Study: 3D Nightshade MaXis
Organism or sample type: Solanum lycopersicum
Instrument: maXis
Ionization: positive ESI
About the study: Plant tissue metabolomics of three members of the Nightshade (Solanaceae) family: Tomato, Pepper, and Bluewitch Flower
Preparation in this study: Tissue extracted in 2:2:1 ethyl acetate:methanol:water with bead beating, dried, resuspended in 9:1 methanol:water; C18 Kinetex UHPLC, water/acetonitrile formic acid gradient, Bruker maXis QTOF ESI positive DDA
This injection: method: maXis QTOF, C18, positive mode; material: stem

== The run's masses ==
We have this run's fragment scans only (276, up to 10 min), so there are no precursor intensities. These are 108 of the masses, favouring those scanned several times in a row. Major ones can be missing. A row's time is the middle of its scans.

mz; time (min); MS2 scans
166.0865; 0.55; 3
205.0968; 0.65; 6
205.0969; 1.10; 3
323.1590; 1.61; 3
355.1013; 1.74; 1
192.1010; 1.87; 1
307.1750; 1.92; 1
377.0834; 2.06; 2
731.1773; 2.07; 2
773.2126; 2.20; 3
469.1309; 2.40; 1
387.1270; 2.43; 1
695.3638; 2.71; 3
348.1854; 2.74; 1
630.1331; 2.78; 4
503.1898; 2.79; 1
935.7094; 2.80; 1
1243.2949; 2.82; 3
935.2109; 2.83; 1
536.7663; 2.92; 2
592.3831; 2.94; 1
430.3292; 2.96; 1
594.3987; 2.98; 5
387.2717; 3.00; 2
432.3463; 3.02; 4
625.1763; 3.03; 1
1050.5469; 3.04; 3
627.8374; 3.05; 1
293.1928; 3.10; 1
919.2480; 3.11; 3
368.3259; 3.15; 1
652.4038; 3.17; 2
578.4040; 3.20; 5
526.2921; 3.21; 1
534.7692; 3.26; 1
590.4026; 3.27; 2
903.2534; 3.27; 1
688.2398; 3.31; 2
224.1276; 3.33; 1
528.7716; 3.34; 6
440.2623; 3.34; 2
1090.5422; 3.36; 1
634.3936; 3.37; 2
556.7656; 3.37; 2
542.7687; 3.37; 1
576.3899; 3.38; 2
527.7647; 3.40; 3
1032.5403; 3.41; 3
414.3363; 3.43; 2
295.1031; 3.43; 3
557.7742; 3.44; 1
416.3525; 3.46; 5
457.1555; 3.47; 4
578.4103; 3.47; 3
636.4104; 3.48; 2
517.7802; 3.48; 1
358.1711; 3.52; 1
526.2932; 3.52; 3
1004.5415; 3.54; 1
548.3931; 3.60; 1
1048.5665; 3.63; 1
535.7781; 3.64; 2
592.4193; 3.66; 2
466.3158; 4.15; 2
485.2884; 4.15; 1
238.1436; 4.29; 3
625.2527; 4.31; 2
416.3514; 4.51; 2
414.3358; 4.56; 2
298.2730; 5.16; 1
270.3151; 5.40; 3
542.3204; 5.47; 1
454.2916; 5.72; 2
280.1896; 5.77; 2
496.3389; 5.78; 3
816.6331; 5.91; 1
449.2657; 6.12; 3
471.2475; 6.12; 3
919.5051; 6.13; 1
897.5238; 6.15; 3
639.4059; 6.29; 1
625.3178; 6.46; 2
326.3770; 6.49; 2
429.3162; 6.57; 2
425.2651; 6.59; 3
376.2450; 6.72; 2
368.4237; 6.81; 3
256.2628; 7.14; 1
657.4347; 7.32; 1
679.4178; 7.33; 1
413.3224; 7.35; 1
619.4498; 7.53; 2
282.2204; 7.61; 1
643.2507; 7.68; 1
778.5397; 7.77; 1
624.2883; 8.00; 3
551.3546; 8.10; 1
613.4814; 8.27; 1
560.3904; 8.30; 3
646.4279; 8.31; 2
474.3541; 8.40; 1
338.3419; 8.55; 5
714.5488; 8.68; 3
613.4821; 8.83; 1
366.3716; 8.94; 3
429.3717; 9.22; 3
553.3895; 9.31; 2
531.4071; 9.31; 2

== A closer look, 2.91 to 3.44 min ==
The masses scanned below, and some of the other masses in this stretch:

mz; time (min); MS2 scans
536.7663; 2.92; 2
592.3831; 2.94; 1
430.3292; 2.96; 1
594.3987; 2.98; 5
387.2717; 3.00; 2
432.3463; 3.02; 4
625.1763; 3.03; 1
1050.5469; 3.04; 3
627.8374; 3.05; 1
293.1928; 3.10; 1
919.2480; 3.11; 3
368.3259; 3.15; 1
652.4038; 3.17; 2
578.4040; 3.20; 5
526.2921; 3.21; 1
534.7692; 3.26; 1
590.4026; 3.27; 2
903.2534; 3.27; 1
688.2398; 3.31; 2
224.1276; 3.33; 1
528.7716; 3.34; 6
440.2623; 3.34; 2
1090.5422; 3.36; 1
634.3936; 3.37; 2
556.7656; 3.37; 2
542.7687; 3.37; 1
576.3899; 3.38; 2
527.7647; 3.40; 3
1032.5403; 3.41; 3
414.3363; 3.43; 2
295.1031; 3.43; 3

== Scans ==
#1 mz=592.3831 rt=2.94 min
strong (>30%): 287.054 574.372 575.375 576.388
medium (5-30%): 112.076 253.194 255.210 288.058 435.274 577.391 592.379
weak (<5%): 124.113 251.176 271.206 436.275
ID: Ion formula probably C33H54NO8+. Class: Steroids and steroid derivatives.
Assigned peaks:
- 112.076 = C6H10NO+
- 253.194 = C19H25+
- 255.210 = C19H27+
- 271.206 = C19H27O+
- 287.054 = C15H11O6+
- 435.274 = C25H39O6+ loss of C8H15NO2
- 574.372 = C33H52NO7+ loss of H2O
- 592.379 = precursor

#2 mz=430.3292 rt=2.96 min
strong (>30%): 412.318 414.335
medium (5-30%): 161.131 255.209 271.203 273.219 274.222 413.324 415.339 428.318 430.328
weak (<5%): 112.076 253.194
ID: Ion formula C27H44NO3+; adduct and structure open.

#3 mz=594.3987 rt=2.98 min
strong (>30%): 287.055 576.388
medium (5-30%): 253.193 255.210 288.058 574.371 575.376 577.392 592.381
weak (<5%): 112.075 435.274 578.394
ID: Ion formula probably C33H56NO8+. Class: Steroids and steroid derivatives.
Assigned peaks:
- 112.075 = C6H10NO+
- 255.210 = C19H27+
- 287.055 = C15H11O6+
- 435.274 = C25H39O6+ loss of C8H17NO2
- 576.388 = C33H54NO7+ loss of H2O

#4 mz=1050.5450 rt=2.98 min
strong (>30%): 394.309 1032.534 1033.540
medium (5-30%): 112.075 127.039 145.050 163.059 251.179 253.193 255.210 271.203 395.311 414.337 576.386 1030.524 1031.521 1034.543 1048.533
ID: Ion C50H84NO22+, likely [M+H]+ of C50H83NO22; structure open. Class: Steroids and steroid derivatives.
Assigned peaks:
- 112.075 = C6H10NO+
- 127.039 = C6H7O3+
- 145.050 = C6H9O4+
- 163.059 = C6H11O5+
- 251.179 = C19H23+
- 253.193 = C19H25+
- 255.210 = C19H27+
- 394.309 = C27H40NO+
- 414.337 = C27H44NO2+
- 1031.521 = C50H81NO21+•
- 1032.534 = C50H82NO21+ loss of H2O
- 1033.540 = C50H83NO21+•
Structure candidates for C50H83NO22 [M+H]+, most likely first:
- Lycoperoside H, CC1CNC2C(C)C3C(CC4C5CCC6CC(OC7OC(CO)C(OC8OC(CO)C(O)C(OC9OCC(O)C(O)C9O)C8OC8OC(CO)C(O)C(O)C8O)C(O)C7O)CCC6(C)C5CCC43C)OC2(O)C1: 10%
- CC1CNC2(OC3CC4C5CCC6CC(OC7OC(CO)C(OC8OC(CO)C(O)C(OC9OCC(O)C(O)C9O)C8OC8OC(CO)C(O)C(O)C8O)C(O)C7O)CCC6(C)C5CCC4(C)C3C2C)C(O)C1 (in silico): 8%
- CC1CCC2(CC3OC4C5CCC6CC(OC7OC(CO)C(OC8C(CO)OC(O)C(OOC9OC(CO)C(O)C(O)C9O)C8OC8CC(O)C(O)C(O)O8)C(O)C7O)CCC6(C)C5CCC4(C)C3C2C)NC1: 4%
- other: 78%

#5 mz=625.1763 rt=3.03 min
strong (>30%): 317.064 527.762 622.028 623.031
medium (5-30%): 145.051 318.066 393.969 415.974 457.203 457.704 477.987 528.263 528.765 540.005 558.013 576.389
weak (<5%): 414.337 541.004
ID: Ion formula C28H33O16+; adduct and structure open. Much of the strong signal is not assigned to this ion.

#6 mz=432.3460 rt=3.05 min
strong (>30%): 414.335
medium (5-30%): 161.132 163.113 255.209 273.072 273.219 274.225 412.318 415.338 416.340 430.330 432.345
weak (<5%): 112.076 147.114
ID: Ion C27H46NO3+, likely [M+H]+ of C27H45NO3; structure open. Class: Steroids and steroid derivatives. A better scan would help confirm this.
Assigned peaks:
- 112.076 = C6H10NO+
- 161.132 = C12H17+
- 255.209 = C19H27+ loss of C8H19NO3
- 414.335 = C27H44NO2+ loss of H2O
- 432.345 = precursor
Structure candidates for C27H45NO3 [M+H]+, most likely first:
- CC1CNC2(OC3CC4C5CCC6CC(O)CCC6(C)C5CCC4(C)C3C2C)C(O)C1: 16%
- Peimine, CC1CCC2N(C1)CC1C3CC4C(CC(O)C5CC(O)CCC54C)C3CCC1C2(C)O: 8%
- CC1CNC2C(C)C3C(CC4C5CCC6CC(O)CCC6(C)C5CCC43C)OC2(O)C1: 8%
- CC1CNC2(CC1O)OC1CC3C4CCC5CC(O)CCC5(C)C4CCC3(C)C1C2C: 4%
- other: 64%

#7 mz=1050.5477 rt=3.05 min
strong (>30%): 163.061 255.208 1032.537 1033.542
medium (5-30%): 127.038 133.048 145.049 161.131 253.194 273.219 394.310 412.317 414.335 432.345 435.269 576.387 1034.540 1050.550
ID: Ion formula probably C50H84NO22+.
Assigned peaks:
- 127.038 = C6H7O3+
- 133.048 = C5H9O4+
- 145.049 = C6H9O4+
- 161.131 = C12H17+
- 163.061 = C6H11O5+
- 253.194 = C19H25+
- 273.219 = C19H29O+
- 394.310 = C27H40NO+
- 414.335 = C27H44NO2+
- 432.345 = C27H46NO3+
- 435.269 = C32H35O+
- 1032.537 = C50H82NO21+ loss of H2O
- 1033.542 = C50H83NO21+•
- 1050.550 = precursor
Structure candidates for C50H83NO22 [M+H]+, most likely first:
- Lycoperoside H, CC1CNC2C(C)C3C(CC4C5CCC6CC(OC7OC(CO)C(OC8OC(CO)C(O)C(OC9OCC(O)C(O)C9O)C8OC8OC(CO)C(O)C(O)C8O)C(O)C7O)CCC6(C)C5CCC43C)OC2(O)C1: 14%
- CC1CCC2(CC3OC4C5CCC6CC(OC7OC(CO)C(OC8C(CO)OC(O)C(OOC9OC(CO)C(O)C(O)C9O)C8OC8CC(O)C(O)C(O)O8)C(O)C7O)CCC6(C)C5CCC4(C)C3C2C)NC1: 12%
- CC1CNC2(OC3CC4C5CCC6CC(OC7OC(CO)C(OC8OC(CO)C(O)C(OC9OCC(O)C(O)C9O)C8OC8OC(CO)C(O)C(O)C8O)C(O)C7O)CCC6(C)C5CCC4(C)C3C2C)C(O)C1 (in silico): 8%
- other: 66%

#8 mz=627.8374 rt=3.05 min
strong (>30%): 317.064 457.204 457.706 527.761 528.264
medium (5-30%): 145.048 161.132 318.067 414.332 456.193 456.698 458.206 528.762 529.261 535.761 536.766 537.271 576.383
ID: By mass alone: 161.132 C12H17+. No formula scored well. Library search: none.

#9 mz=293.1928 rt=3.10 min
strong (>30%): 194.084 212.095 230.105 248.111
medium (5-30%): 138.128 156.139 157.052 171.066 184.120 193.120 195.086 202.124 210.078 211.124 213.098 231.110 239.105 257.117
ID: By mass alone: 138.128 C9H16N+. No formula scored well. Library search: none.

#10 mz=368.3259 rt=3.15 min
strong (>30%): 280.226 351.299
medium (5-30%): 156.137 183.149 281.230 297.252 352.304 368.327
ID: Ion C21H42N3O2+; neutral C21H41N3O2, RDBE 3; structure open.
Assigned peaks:
- 183.149 = C10H19N2O+ loss of C11H23NO
- 280.226 = C17H30NO2+ loss of C4H12N2
- 297.252 = C17H33N2O2+ loss of C4H9N
- 351.299 = C21H39N2O2+ loss of NH3
- 368.327 = precursor

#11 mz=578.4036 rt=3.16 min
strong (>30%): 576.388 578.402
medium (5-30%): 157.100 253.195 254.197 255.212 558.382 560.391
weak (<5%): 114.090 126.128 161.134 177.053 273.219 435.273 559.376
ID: Ion C33H56NO7+, likely [M+H]+ of C33H55NO7; structure open.

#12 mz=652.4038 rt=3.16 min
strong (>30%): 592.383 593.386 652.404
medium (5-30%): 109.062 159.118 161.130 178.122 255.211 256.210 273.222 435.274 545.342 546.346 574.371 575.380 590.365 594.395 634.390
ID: Ion C35H58NO10+, likely [M+H]+ of C35H57NO10; structure open.
Assigned peaks:
- 178.122 = C11H16NO+
- 255.211 = C19H27+
- 273.222 = C19H29O+
- 435.274 = C25H39O6+
- 574.371 = C33H52NO7+ loss of C2H6O3
- 575.380 = C30H55O10+ loss of C5H3N
- 590.365 = C33H52NO8+ loss of C2H6O2
- 592.383 = C33H54NO8+ loss of C2H4O2
- 594.395 = C33H56NO8+ loss of C2H2O2
- 634.390 = C35H56NO9+ loss of H2O
- 652.404 = precursor
Structure candidates for C35H57NO10 [M+H]+, most likely first:
- CC(=O)OC1CC(CO)CNC12OC1CC3C4CCC5CC(OC6OC(CO)C(O)C(O)C6O)CCC5(C)C4CCC3(C)C1C2C (in silico): 21%
- other: 79%

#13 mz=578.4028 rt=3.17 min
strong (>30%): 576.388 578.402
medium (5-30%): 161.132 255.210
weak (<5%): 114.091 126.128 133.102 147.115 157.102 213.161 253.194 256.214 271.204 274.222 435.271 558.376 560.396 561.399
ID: Ion C33H56NO7+, likely [M+H]+ of C33H55NO7; structure open.

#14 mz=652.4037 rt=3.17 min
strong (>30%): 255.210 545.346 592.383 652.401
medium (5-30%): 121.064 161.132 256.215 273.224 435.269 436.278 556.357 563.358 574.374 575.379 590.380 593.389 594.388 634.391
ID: Ion C35H58NO10+, likely [M+H]+ of C35H57NO10; structure open.
Assigned peaks:
- 121.064 = C8H9O+
- 161.132 = C12H17+
- 255.210 = C19H27+
- 545.346 = C32H49O7+ loss of C3H9NO3
- 563.358 = C32H51O8+ loss of C3H7NO2
- 574.374 = C33H52NO7+ loss of C2H6O3
- 575.379 = C30H55O10+ loss of C5H3N
- 590.380 = C34H54O8+•
- 592.383 = C33H54NO8+ loss of C2H4O2
- 634.391 = C35H56NO9+ loss of H2O
- 652.401 = precursor
Structure candidates for C35H57NO10 [M+H]+, most likely first:
- CC(=O)OC1CC(CO)CNC12OC1CC3C4CCC5CC(OC6OC(CO)C(O)C(O)C6O)CCC5(C)C4CCC3(C)C1C2C (in silico): 21%
- other: 79%

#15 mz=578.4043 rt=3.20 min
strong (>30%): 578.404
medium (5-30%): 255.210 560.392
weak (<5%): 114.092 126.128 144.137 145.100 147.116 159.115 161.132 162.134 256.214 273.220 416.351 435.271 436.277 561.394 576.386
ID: [M+H]+ of C33H55NO7; probably CC1CCC2(NC1)OC1CC3C4CCC5CC(OC6OC(CO)C(O)C(O)C6O)CCC5(C)C4CCC3(C)C1C2C or a near isomer. Class: Steroids and steroid derivatives.
Assigned peaks:
- 114.092 = C6H12NO+
- 126.128 = C8H16N+
- 145.100 = C11H13+
- 147.116 = C11H15+
- 161.132 = C12H17+
- 255.210 = C19H27+
- 273.220 = C19H29O+
- 416.351 = C27H46NO2+ loss of C6H10O5
- 435.271 = C25H39O6+ loss of C8H17NO
- 560.392 = C33H54NO6+ loss of H2O
- 578.404 = precursor

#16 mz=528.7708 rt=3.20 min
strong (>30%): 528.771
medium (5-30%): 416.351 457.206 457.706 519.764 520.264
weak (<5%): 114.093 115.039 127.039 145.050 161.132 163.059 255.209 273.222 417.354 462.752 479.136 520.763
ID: By mass alone: 161.132 C12H17+, 115.039 C5H7O3+. No formula scored well. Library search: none.

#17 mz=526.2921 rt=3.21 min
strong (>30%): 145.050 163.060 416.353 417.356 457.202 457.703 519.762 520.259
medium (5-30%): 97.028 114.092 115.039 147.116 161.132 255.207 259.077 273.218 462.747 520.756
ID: By mass alone: 161.132 C12H17+, 147.116 C11H15+, 115.039 C5H7O3+, 114.092 C6H12NO+. No formula scored well. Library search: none.

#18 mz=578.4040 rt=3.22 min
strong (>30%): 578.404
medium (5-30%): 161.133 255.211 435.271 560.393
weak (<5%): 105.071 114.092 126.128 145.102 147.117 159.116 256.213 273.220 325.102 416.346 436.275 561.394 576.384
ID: [M+H]+ of C33H55NO7; a weak lead is CC1CCC2(NC1)OC1CC3C4CCC5CC(OC6OC(CO)C(O)C(O)C6O)CCC5(C)C4CCC3(C)C1C2C or something close to it. Class: Steroids and steroid derivatives.
Assigned peaks:
- 114.092 = C6H12NO+
- 126.128 = C8H16N+
- 147.117 = C11H15+
- 159.116 = C12H15+
- 161.133 = C12H17+
- 255.211 = C19H27+
- 273.220 = C19H29O+
- 435.271 = C25H39O6+ loss of C8H17NO
- 560.393 = C33H54NO6+ loss of H2O
- 578.404 = precursor

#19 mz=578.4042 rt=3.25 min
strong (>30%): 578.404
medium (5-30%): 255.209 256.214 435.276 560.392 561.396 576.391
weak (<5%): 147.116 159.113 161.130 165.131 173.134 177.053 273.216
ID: Ion formula C33H56NO7+; adduct and structure open. A better scan would help confirm this.

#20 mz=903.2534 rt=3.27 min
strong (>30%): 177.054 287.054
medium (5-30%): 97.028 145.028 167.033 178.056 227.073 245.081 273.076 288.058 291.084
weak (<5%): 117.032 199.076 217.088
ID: Ion formula C42H47O22+; adduct and structure open. Class: Flavonoids.
Assigned peaks:
- 97.028 = C5H5O2+
- 117.032 = C8H5O+
- 145.028 = C9H5O2+
- 167.033 = C8H7O4+
- 177.054 = C10H9O3+
- 199.076 = C13H11O2+
- 245.081 = C14H13O4+
- 273.076 = C15H13O5+
- 287.054 = C15H11O6+
- 291.084 = C15H15O6+

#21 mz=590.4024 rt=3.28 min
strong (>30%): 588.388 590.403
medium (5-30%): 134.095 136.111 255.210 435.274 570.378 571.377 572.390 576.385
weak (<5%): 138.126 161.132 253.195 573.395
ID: Mass differences fit H2O to 572.390. Formula candidates: C34H56NO7+, score 0.80. Under C34H56NO7+: assigned ions: 576.385 C33H54NO7+, 572.390 C34H54NO6+, 435.274 C25H39O6+, 255.210 C19H27+, 253.195 C19H25+, 161.132 C12H17+, 136.111 C9H14N+. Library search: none.

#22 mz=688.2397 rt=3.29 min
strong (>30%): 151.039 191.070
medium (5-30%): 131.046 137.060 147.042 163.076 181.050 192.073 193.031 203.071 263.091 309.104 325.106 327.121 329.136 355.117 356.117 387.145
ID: Ion formula probably C34H42NO12S+.
Assigned peaks:
- 137.060 = C8H9O2+
- 151.039 = C8H7O3+
- 163.076 = C10H11O2+
- 181.050 = C9H9O4+
- 191.070 = C11H11O3+
- 193.031 = C10H9O2S+
- 203.071 = C12H11O3+
- 263.091 = C14H15O5+
- 355.117 = C20H19O6+

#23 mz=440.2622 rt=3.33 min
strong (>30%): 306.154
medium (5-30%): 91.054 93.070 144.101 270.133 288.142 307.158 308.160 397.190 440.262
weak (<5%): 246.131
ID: By mass alone: 93.070 C7H9+, 91.054 C7H7+. No formula scored well. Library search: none.

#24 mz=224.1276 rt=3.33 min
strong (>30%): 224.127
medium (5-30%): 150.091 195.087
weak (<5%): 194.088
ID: Ion formula probably C12H18NO3+. A better scan would help confirm this.

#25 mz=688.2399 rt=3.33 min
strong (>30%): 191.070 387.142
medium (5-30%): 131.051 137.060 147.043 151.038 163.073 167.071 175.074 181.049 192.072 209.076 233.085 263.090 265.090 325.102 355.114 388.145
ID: Ion formula probably C34H42NO12S+.
Assigned peaks:
- 131.051 = C6H11OS+
- 137.060 = C8H9O2+
- 151.038 = C8H7O3+
- 175.074 = C11H11O2+
- 181.049 = C9H9O4+
- 191.070 = C11H11O3+
- 233.085 = C10H17O4S+
- 355.114 = C24H19OS+

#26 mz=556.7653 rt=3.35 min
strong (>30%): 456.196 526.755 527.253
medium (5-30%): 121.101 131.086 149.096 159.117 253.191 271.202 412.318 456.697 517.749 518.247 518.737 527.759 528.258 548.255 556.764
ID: Mass differences fit CH2O to 526.755. By mass alone: 159.117 C12H15+, 131.086 C10H11+, 121.101 C9H13+. No formula scored well. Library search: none.

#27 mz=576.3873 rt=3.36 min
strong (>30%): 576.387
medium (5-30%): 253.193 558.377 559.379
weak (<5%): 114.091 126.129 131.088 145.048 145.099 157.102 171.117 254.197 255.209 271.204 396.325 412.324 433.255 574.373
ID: [M+H]+ of C33H53NO7; a weak lead is 3beta-{O-glucopyranosyloxy}-22alphaN-spirosol-5-ene, CC1CCC2(NC1)OC1CC3C4CC=C5CC(OC6OC(CO)C(O)C(O)C6O)CCC5(C)C4CCC3(C)C1C2C or something close to it. Class: Steroids and steroid derivatives.
Assigned peaks:
- 114.091 = C6H12NO+
- 145.048 = C6H9O4+
- 157.102 = C12H13+
- 171.117 = C13H15+
- 253.193 = C19H25+
- 255.209 = C19H27+
- 271.204 = C19H27O+
- 396.325 = C27H42NO+ loss of C6H12O6
- 433.255 = C25H37O6+ loss of C8H17NO
- 558.377 = C33H52NO6+ loss of H2O
- 576.387 = precursor

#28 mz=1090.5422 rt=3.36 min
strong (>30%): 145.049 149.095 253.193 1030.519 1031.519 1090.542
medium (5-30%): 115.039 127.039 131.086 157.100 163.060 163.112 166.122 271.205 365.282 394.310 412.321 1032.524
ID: Ion C52H84NO23+, likely [M+H]+ of C52H83NO23; structure open.
Assigned peaks:
- 115.039 = C5H7O3+
- 127.039 = C6H7O3+
- 131.086 = C10H11+
- 145.049 = C6H9O4+
- 149.095 = C10H13O+
- 157.100 = C12H13+
- 163.060 = C6H11O5+
- 163.112 = C11H15O+
- 166.122 = C10H16NO+
- 253.193 = C19H25+
- 271.205 = C19H27O+
- 365.282 = C26H37O+
- 394.310 = C27H40NO+
- 412.321 = C27H42NO2+
- 1030.519 = C50H80NO21+ loss of C2H4O2
- 1090.542 = precursor
Structure candidates for C52H83NO23 [M+H]+, most likely first:
- CC(=O)OC1CC(C)CNC12OC1CC3C4CC=C5CC(OC6OC(CO)C(OC7OC(CO)C(O)C(OC8OCC(O)C(O)C8O)C7OC7OC(CO)C(O)C(O)C7O)C(O)C6O)CCC5(C)C4CCC3(C)C1C2C (in silico): 20%
- other: 80%

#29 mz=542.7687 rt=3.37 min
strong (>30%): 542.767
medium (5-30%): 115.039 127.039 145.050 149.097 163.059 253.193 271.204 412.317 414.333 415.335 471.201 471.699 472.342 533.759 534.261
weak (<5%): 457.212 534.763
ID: By mass alone: 149.097 C10H13O+, 127.039 C6H7O3+, 115.039 C5H7O3+. No formula scored well. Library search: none.

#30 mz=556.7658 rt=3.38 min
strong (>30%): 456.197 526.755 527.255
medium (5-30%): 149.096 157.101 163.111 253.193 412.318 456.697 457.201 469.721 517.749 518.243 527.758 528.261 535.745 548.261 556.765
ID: Mass differences fit CH2O to 526.755. By mass alone: 157.101 C12H13+. No formula scored well. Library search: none.

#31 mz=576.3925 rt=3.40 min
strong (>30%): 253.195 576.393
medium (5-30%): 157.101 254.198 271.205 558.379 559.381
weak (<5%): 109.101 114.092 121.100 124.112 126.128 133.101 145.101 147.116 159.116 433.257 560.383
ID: By mass alone: 159.116 C12H15+, 157.101 C12H13+, 147.116 C11H15+, 145.101 C11H13+, 133.101 C10H13+, 126.128 C8H16N+, 124.112 C8H14N+, 121.100 C9H13+, 114.092 C6H12NO+, 109.101 C8H13+. No formula scored well. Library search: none.

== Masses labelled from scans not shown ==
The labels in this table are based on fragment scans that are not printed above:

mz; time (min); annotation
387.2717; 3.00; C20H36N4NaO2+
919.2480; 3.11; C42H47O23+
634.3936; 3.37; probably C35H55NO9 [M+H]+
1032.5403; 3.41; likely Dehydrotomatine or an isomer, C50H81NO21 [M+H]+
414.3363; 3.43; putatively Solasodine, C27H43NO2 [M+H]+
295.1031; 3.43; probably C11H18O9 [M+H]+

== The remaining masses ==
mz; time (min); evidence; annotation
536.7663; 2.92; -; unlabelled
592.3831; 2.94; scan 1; tentatively C33H54NO8+
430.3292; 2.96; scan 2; probably C27H44NO3+
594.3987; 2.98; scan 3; tentatively C33H56NO8+
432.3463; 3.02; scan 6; probably C27H45NO3 [M+H]+
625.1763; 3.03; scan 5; probably C28H33O16+ (the spectrum may be mixed)
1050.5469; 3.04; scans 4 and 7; probably C50H83NO22 [M+H]+
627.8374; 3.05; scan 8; unlabelled
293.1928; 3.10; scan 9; unlabelled
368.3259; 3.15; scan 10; C21H42N3O2+
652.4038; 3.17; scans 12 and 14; probably C35H57NO10 [M+H]+
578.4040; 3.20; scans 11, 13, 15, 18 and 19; likely CC1CCC2(NC1)OC1CC3C4CCC5CC(OC6OC(CO)C(O)C(O)C6O)CCC5(C)C4CCC3(C)C1C2C or an isomer, C33H55NO7 [M+H]+
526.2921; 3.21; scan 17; unlabelled
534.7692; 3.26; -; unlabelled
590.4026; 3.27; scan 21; unlabelled
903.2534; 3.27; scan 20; C42H47O22+
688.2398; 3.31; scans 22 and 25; tentatively C34H42NO12S+
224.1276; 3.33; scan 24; tentatively C12H18NO3+
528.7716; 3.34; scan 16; unlabelled
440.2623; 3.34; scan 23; unlabelled
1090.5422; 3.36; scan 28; probably C52H83NO23 [M+H]+
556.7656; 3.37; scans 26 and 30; unlabelled
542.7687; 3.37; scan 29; unlabelled
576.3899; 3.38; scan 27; tentatively 3beta-{O-glucopyranosyloxy}-22alphaN-spirosol-5-ene or an isomer, C33H53NO7 [M+H]+
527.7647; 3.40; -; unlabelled